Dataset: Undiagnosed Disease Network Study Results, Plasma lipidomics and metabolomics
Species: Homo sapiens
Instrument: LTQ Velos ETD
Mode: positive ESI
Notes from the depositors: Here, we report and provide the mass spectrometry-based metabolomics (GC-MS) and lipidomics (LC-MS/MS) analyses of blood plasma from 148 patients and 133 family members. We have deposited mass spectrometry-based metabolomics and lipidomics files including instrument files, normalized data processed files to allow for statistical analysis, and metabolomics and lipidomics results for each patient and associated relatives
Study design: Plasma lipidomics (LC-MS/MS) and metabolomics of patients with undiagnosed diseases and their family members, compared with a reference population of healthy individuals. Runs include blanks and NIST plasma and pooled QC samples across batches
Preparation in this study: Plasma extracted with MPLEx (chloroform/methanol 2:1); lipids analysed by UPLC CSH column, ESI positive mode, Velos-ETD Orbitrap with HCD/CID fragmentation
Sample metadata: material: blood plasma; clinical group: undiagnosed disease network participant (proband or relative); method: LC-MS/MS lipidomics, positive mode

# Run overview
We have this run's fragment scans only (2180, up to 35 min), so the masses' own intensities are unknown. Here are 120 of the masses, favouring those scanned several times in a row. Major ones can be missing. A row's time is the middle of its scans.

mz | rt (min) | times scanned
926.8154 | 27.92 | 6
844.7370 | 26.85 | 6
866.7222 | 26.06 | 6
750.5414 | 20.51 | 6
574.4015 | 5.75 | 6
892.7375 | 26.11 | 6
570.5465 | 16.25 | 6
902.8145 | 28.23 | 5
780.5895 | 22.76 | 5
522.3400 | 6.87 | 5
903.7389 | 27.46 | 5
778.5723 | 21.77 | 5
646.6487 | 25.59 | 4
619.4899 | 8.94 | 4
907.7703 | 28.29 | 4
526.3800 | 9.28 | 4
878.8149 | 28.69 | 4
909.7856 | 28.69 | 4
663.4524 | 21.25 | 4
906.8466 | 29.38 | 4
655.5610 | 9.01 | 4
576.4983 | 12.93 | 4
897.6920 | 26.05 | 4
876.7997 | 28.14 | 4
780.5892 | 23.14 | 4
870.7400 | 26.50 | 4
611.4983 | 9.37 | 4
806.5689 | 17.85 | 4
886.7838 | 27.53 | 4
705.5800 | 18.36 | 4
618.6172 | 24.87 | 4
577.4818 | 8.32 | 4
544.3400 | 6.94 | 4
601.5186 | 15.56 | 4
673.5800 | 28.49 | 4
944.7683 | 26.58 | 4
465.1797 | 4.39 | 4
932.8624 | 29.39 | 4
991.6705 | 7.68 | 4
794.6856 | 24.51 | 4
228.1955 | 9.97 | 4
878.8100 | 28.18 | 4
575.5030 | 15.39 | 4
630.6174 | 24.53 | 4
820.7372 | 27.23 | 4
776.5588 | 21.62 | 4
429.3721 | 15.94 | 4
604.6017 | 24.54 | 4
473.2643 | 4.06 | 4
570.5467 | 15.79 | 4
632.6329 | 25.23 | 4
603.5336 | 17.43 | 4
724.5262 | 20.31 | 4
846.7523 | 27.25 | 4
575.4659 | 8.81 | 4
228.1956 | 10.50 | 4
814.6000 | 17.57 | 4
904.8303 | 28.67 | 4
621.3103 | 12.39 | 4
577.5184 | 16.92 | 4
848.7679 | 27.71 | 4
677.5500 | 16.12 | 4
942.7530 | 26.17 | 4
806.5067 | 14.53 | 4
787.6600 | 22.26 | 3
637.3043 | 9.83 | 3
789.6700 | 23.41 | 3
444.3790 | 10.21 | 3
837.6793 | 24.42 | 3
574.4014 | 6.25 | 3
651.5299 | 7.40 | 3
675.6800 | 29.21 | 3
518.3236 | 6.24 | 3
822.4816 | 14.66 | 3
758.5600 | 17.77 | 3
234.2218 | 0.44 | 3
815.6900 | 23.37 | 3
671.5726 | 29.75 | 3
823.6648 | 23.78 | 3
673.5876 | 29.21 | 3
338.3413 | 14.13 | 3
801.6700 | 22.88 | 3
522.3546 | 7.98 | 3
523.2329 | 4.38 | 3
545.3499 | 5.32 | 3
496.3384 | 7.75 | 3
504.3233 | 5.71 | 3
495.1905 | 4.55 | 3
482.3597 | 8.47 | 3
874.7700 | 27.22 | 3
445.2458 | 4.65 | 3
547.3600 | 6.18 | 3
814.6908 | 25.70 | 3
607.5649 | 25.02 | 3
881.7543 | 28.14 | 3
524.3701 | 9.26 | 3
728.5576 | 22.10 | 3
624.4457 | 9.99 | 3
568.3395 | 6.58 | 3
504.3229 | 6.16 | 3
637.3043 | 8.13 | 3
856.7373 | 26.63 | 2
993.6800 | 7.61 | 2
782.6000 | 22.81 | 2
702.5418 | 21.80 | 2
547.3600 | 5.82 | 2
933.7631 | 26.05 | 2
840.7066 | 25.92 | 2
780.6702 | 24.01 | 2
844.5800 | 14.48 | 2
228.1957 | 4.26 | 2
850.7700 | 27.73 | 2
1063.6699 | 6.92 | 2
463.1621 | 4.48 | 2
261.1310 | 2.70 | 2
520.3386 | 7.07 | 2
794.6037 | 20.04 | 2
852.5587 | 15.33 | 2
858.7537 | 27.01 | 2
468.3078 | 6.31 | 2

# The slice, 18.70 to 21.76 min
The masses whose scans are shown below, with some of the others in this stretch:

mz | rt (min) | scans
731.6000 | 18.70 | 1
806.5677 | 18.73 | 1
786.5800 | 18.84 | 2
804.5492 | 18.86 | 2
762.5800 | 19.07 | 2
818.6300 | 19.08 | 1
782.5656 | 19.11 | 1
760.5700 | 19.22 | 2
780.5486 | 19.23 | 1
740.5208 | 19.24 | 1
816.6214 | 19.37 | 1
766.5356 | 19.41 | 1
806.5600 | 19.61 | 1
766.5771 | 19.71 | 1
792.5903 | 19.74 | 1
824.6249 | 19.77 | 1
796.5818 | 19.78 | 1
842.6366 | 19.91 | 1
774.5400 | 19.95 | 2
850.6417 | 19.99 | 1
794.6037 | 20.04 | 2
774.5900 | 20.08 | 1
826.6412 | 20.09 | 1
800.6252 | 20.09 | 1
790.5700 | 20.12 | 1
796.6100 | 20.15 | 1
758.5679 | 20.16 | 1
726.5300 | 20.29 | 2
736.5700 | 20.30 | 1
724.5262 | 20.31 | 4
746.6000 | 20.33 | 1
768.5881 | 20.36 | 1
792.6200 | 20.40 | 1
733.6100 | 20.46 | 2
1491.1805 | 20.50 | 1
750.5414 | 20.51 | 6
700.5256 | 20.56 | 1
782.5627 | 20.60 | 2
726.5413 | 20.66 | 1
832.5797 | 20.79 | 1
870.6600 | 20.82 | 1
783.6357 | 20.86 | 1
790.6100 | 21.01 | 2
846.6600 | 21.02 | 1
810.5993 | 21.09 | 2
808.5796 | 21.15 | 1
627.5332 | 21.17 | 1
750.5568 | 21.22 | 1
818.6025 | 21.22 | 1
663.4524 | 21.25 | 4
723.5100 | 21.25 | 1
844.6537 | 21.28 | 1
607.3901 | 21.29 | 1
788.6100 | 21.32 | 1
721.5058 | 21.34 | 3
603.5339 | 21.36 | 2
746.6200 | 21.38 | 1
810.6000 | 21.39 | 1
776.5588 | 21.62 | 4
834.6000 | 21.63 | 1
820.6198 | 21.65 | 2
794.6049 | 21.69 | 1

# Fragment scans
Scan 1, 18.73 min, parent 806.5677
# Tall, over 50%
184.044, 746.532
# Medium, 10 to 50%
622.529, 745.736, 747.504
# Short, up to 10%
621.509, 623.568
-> Ion formula probably C46H81NO8P+.

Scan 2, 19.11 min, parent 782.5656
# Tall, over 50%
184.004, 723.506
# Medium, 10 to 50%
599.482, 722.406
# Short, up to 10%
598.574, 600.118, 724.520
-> Ion formula probably C42H82NNaO8P+. Some main peaks are unassigned, so the spectrum may be mixed.

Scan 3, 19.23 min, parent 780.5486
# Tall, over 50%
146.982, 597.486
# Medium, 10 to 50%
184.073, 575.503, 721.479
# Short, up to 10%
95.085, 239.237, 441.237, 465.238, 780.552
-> Ion C42H80NNaO8P+, likely [M+Na]+ of C42H80NO8P; structure open. Confidence 0.83. Likely class: Glycerophospholipids.
Fragment ions: 146.982 C2H5NaO4P+; 465.238 C23H39NaO6P+; 575.503 C37H67O4+; 721.479 C39H71NaO8P+ (loss of C3H9N); 780.552 precursor

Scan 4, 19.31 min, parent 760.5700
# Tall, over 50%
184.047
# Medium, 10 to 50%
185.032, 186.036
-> Ion formula probably C45H78NO8+. This scan alone may not settle the call. Some main peaks are unassigned, so the spectrum may be mixed.

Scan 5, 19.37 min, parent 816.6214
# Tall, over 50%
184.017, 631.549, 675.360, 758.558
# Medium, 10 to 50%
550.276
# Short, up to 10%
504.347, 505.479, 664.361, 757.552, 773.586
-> Ion formula probably C44H87N3O8P+. This ion alone may not settle the call.

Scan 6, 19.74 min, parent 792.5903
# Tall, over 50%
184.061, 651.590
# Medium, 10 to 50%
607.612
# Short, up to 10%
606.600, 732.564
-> Ion formula probably C46H83NO7P+. This scan alone may not settle the call.

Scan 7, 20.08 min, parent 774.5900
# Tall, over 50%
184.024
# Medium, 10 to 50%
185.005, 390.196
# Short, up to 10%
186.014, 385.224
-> Ion formula probably C43H83NO8P+.

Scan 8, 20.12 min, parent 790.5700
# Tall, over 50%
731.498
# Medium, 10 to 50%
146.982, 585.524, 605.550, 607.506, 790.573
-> Ion C44H82NNaO7P+, likely [M+Na]+ of C44H82NO7P; structure open. Confidence 0.76. Likely class: Glycerophospholipids.
Fragment ions: 146.982 C2H5NaO4P+; 585.524 C39H69O3+; 605.550 C39H73O4+ (loss of C5H9NNaO3P); 731.498 C41H73NaO7P+ (loss of C3H9N); 790.573 precursor

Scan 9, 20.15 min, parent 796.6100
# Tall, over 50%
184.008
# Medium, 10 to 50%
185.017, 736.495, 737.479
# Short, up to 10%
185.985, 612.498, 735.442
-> Ion formula probably C46H85NO7P+. What was isolated is the M+2 isotope of that ion. Confidence 0.67.

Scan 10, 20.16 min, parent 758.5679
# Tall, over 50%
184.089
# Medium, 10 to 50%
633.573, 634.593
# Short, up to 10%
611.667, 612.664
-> Ion formula probably C42H81NO8P+. This scan alone may not settle the call. Confidence 0.70.

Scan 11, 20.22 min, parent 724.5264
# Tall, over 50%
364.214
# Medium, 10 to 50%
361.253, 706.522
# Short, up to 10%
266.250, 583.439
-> Ion formula probably C41H75NO7P+. This scan alone may not settle the call.

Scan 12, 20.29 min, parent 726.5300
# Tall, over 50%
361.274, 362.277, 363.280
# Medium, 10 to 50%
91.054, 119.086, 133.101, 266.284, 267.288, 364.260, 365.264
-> By mass alone: 133.101 C10H13+, 119.086 C9H11+, 91.054 C7H7+.

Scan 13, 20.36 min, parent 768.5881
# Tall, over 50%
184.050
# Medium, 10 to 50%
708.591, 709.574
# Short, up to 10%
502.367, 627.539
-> Ion formula probably C44H83NO7P+. This scan alone may not settle the call. Confidence 0.75.

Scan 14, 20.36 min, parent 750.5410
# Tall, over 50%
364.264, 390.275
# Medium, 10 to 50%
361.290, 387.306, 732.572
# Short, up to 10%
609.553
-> Ion formula probably C43H77NO7P+. Confidence 0.81. Likely class: Glycerophospholipids.
Fragment ions: 361.290 C27H37+; 364.264 C25H34NO+

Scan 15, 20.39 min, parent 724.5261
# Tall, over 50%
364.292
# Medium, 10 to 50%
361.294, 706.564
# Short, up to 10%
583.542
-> Ion formula probably C41H75NO7P+. This scan alone may not settle the call.

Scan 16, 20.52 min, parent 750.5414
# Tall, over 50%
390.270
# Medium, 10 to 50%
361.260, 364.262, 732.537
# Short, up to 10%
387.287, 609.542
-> Ion formula probably C43H77NO7P+.

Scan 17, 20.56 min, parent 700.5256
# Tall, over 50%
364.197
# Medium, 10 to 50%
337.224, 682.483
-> Ion formula probably C39H75NO7P+. This scan alone may not settle the call.

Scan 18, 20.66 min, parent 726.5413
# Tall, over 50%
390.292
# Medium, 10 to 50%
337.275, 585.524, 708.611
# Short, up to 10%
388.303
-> Likely the lipid PE O-36:4 (C41H76NO7P, [M+H]+). Confidence 0.81.
Fragment ions: 337.275 C24H35N+•; 585.524 C39H69O3+ (loss of C2H8NO4P)

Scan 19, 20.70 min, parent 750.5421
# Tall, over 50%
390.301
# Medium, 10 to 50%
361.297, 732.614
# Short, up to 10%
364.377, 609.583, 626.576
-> A weak lead: PE 38:4, C43H78NO8P, [M+H-H2O]+. Confidence 0.60.
Fragment ions: 361.297 C23H39NO2+•; 390.301 C24H40NO3+

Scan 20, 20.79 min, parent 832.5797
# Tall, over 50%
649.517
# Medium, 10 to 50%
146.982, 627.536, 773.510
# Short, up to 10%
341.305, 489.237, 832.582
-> A weak lead: PC 38:4, C46H84NO8P, [M+Na]+. Confidence 0.50.
Fragment ions: 146.982 C2H5NaO4P+; 341.305 C21H41O3+; 627.536 C41H71O4+; 773.510 C43H75NaO8P+ (loss of C3H9N); 832.582 precursor

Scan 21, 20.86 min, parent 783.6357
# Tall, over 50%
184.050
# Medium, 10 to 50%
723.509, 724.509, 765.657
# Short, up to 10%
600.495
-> Likely the lipid SM 40:3;O2 (C45H87N2O6P, [M+H]+). This scan alone may not settle the call. Confidence 0.76.

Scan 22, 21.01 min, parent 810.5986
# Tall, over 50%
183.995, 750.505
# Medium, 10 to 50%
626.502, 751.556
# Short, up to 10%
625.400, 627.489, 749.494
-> Ion formula probably C46H85NO8P+.

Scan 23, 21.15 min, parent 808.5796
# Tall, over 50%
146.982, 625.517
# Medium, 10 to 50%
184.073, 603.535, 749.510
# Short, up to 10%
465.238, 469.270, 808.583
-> Ion C44H84NNaO8P+, likely [M+Na]+ of C44H84NO8P; structure open. Confidence 0.70. Likely class: Glycerophospholipids.
Fragment ions: 146.982 C2H5NaO4P+; 465.238 C23H39NaO6P+; 603.535 C39H71O4+; 749.510 C41H75NaO8P+ (loss of C3H9N); 808.583 precursor

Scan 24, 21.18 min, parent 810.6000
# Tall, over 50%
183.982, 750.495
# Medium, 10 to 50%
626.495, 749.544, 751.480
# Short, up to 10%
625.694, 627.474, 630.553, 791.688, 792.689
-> Ion formula probably C46H85NO8P+. Some main peaks are unassigned, so the spectrum may be mixed.

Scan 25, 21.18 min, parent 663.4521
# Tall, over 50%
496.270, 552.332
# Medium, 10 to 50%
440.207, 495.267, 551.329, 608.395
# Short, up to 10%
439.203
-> [M+H]+ of C42H63O4P, probably Tris(2,4-di-tert-butylphenyl)phosphate, CC(C)(C)c1ccc(OP(=O)(Oc2ccc(C(C)(C)C)cc2C(C)(C)C)Oc2ccc(C(C)(C)C)cc2C(C)(C)C)c(C(C)(C)C)c1.

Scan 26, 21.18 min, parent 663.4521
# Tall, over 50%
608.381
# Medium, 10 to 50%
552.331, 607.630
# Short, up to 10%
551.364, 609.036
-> Composition C42H64O4P+; not identified further. This scan alone may not settle the call. Some main peaks are unassigned, so the spectrum may be mixed.

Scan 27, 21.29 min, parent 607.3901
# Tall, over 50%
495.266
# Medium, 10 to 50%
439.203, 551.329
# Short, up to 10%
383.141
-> Ion C38H56O4P+, likely [M+H]+ of C38H55O4P; structure open. Confidence 0.88. Likely class: Organic phosphoric acids and derivatives.
Fragment ions: 439.203 C26H32O4P+ (loss of C12H24); 495.266 C30H40O4P+ (loss of C8H16); 551.329 C34H48O4P+ (loss of C4H8)
Structure candidates for C38H55O4P [M+H]+, most likely first: CC(C)(C)c1ccc(OP(=O)(Oc2ccc(C(C)(C)C)cc2C(C)(C)C)Oc2ccc(C(C)(C)C)cc2C(C)(C)C)cc1 (in silico) 0.16; (2-tert-butylphenyl) bis(2,4-ditert-butylphenyl) phosphate, CC(C)(C)c1ccc(OP(=O)(Oc2ccccc2C(C)(C)C)Oc2ccc(C(C)(C)C)cc2C(C)(C)C)c(C(C)(C)C)c1 0.04; other 0.80

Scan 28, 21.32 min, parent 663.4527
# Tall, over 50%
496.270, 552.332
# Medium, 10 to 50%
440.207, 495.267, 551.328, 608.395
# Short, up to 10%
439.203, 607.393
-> [M+H]+ of C42H63O4P, probably Tris(2,4-di-tert-butylphenyl)phosphate, CC(C)(C)c1ccc(OP(=O)(Oc2ccc(C(C)(C)C)cc2C(C)(C)C)Oc2ccc(C(C)(C)C)cc2C(C)(C)C)c(C(C)(C)C)c1.

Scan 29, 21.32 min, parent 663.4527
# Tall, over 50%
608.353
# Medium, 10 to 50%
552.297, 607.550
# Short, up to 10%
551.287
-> Composition C42H64O4P+; not identified further. This scan alone may not settle the call. Some main peaks are unassigned, so the spectrum may be mixed.

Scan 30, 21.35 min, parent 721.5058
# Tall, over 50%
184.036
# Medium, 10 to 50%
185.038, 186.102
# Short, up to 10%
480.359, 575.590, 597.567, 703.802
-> Ion formula probably C38H73O12+. This scan alone may not settle the call. Confidence 0.52.
Fragment ions: 184.036 C8H8O5+•

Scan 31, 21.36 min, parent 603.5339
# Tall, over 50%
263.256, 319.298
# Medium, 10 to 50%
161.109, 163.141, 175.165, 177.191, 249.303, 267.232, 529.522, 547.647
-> Ion formula probably C39H71O4+.

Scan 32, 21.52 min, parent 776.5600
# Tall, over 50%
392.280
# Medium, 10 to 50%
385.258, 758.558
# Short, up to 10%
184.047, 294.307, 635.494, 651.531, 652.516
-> A weak lead: PE O-40:7, C45H78NO7P, [M+H]+. This scan alone may not settle the call. Confidence 0.53.
Fragment ions: 392.280 C23H38NO4+

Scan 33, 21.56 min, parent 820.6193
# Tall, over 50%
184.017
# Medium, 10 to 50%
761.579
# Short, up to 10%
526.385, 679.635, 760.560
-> Ion formula probably C48H87NO7P+. This scan alone may not settle the call.

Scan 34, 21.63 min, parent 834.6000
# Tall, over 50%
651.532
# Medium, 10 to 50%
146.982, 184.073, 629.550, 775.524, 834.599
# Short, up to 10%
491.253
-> Ion formula probably C46H86NNaO8P+. Confidence 0.59. Likely class: Glycerophospholipids.
Fragment ions: 146.982 C2H5NaO4P+; 629.550 C41H73O4+; 775.524 C43H77NaO8P+ (loss of C3H9N); 834.599 precursor

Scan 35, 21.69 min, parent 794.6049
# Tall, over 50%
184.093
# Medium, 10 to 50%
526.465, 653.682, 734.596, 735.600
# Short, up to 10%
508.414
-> Ion formula probably C46H85NO7P+.

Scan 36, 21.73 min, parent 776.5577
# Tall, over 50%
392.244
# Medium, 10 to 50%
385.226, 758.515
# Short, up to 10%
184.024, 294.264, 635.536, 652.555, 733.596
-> Ion formula probably C45H79NO7P+.

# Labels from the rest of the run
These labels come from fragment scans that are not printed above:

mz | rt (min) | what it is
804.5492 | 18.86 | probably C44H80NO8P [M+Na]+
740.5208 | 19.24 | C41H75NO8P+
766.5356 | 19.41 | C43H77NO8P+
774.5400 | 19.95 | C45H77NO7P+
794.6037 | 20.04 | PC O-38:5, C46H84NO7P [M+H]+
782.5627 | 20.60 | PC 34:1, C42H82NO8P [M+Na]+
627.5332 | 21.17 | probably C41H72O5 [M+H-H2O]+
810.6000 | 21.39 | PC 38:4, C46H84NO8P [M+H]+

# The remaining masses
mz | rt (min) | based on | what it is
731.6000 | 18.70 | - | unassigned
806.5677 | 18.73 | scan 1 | tentatively C46H81NO8P+
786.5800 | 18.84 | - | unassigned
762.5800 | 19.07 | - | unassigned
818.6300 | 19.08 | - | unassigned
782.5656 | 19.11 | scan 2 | tentatively C42H82NNaO8P+ (the spectrum may be mixed)
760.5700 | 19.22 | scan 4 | tentatively C45H78NO8+ (the spectrum may be mixed)
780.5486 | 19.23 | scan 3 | probably C42H80NO8P [M+Na]+
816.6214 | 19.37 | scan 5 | tentatively C44H87N3O8P+
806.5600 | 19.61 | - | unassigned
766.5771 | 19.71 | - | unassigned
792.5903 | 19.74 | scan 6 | tentatively C46H83NO7P+
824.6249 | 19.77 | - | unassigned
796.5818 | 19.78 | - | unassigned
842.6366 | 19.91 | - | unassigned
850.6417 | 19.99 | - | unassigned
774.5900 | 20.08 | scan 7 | perhaps an isotope peak of C43H83NO8P+
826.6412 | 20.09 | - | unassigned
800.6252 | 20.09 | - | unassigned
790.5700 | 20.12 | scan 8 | probably C44H82NO7P [M+Na]+
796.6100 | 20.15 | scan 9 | perhaps an isotope peak of C46H85NO7P+
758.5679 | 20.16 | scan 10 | tentatively C42H81NO8P+
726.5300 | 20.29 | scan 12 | unassigned
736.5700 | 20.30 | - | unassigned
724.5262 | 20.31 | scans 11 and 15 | tentatively C41H75NO7P+
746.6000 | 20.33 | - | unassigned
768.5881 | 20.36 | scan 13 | tentatively C44H83NO7P+
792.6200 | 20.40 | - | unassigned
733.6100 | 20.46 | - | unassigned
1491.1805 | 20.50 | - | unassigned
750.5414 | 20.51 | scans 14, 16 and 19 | tentatively PE 38:4, C43H78NO8P [M+H-H2O]+
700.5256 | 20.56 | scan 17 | tentatively C39H75NO7P+
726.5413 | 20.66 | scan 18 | likely PE O-36:4, C41H76NO7P [M+H]+
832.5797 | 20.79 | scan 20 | tentatively PC 38:4, C46H84NO8P [M+Na]+
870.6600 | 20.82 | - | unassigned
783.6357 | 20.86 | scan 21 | likely SM 40:3;O2, C45H87N2O6P [M+H]+
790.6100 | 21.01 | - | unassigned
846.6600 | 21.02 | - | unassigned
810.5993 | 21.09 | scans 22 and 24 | tentatively C46H85NO8P+
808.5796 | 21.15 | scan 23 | probably C44H84NO8P [M+Na]+
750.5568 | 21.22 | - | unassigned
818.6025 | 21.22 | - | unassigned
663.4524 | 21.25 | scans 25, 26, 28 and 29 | likely Tris(2,4-di-tert-butylphenyl)phosphate, C42H63O4P [M+H]+, usually a lab contaminant
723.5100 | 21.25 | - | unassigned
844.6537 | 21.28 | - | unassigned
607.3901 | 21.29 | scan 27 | probably C38H55O4P [M+H]+
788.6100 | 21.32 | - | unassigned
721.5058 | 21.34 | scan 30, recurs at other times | tentatively C38H73O12+ (perhaps background, or a peak's tail)
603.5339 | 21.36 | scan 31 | tentatively C39H71O4+
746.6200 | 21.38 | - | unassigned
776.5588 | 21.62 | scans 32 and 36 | tentatively PE O-40:7, C45H78NO7P [M+H]+
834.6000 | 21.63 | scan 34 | tentatively C46H86NNaO8P+
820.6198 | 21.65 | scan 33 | tentatively C48H87NO7P+
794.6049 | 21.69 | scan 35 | tentatively C46H85NO7P+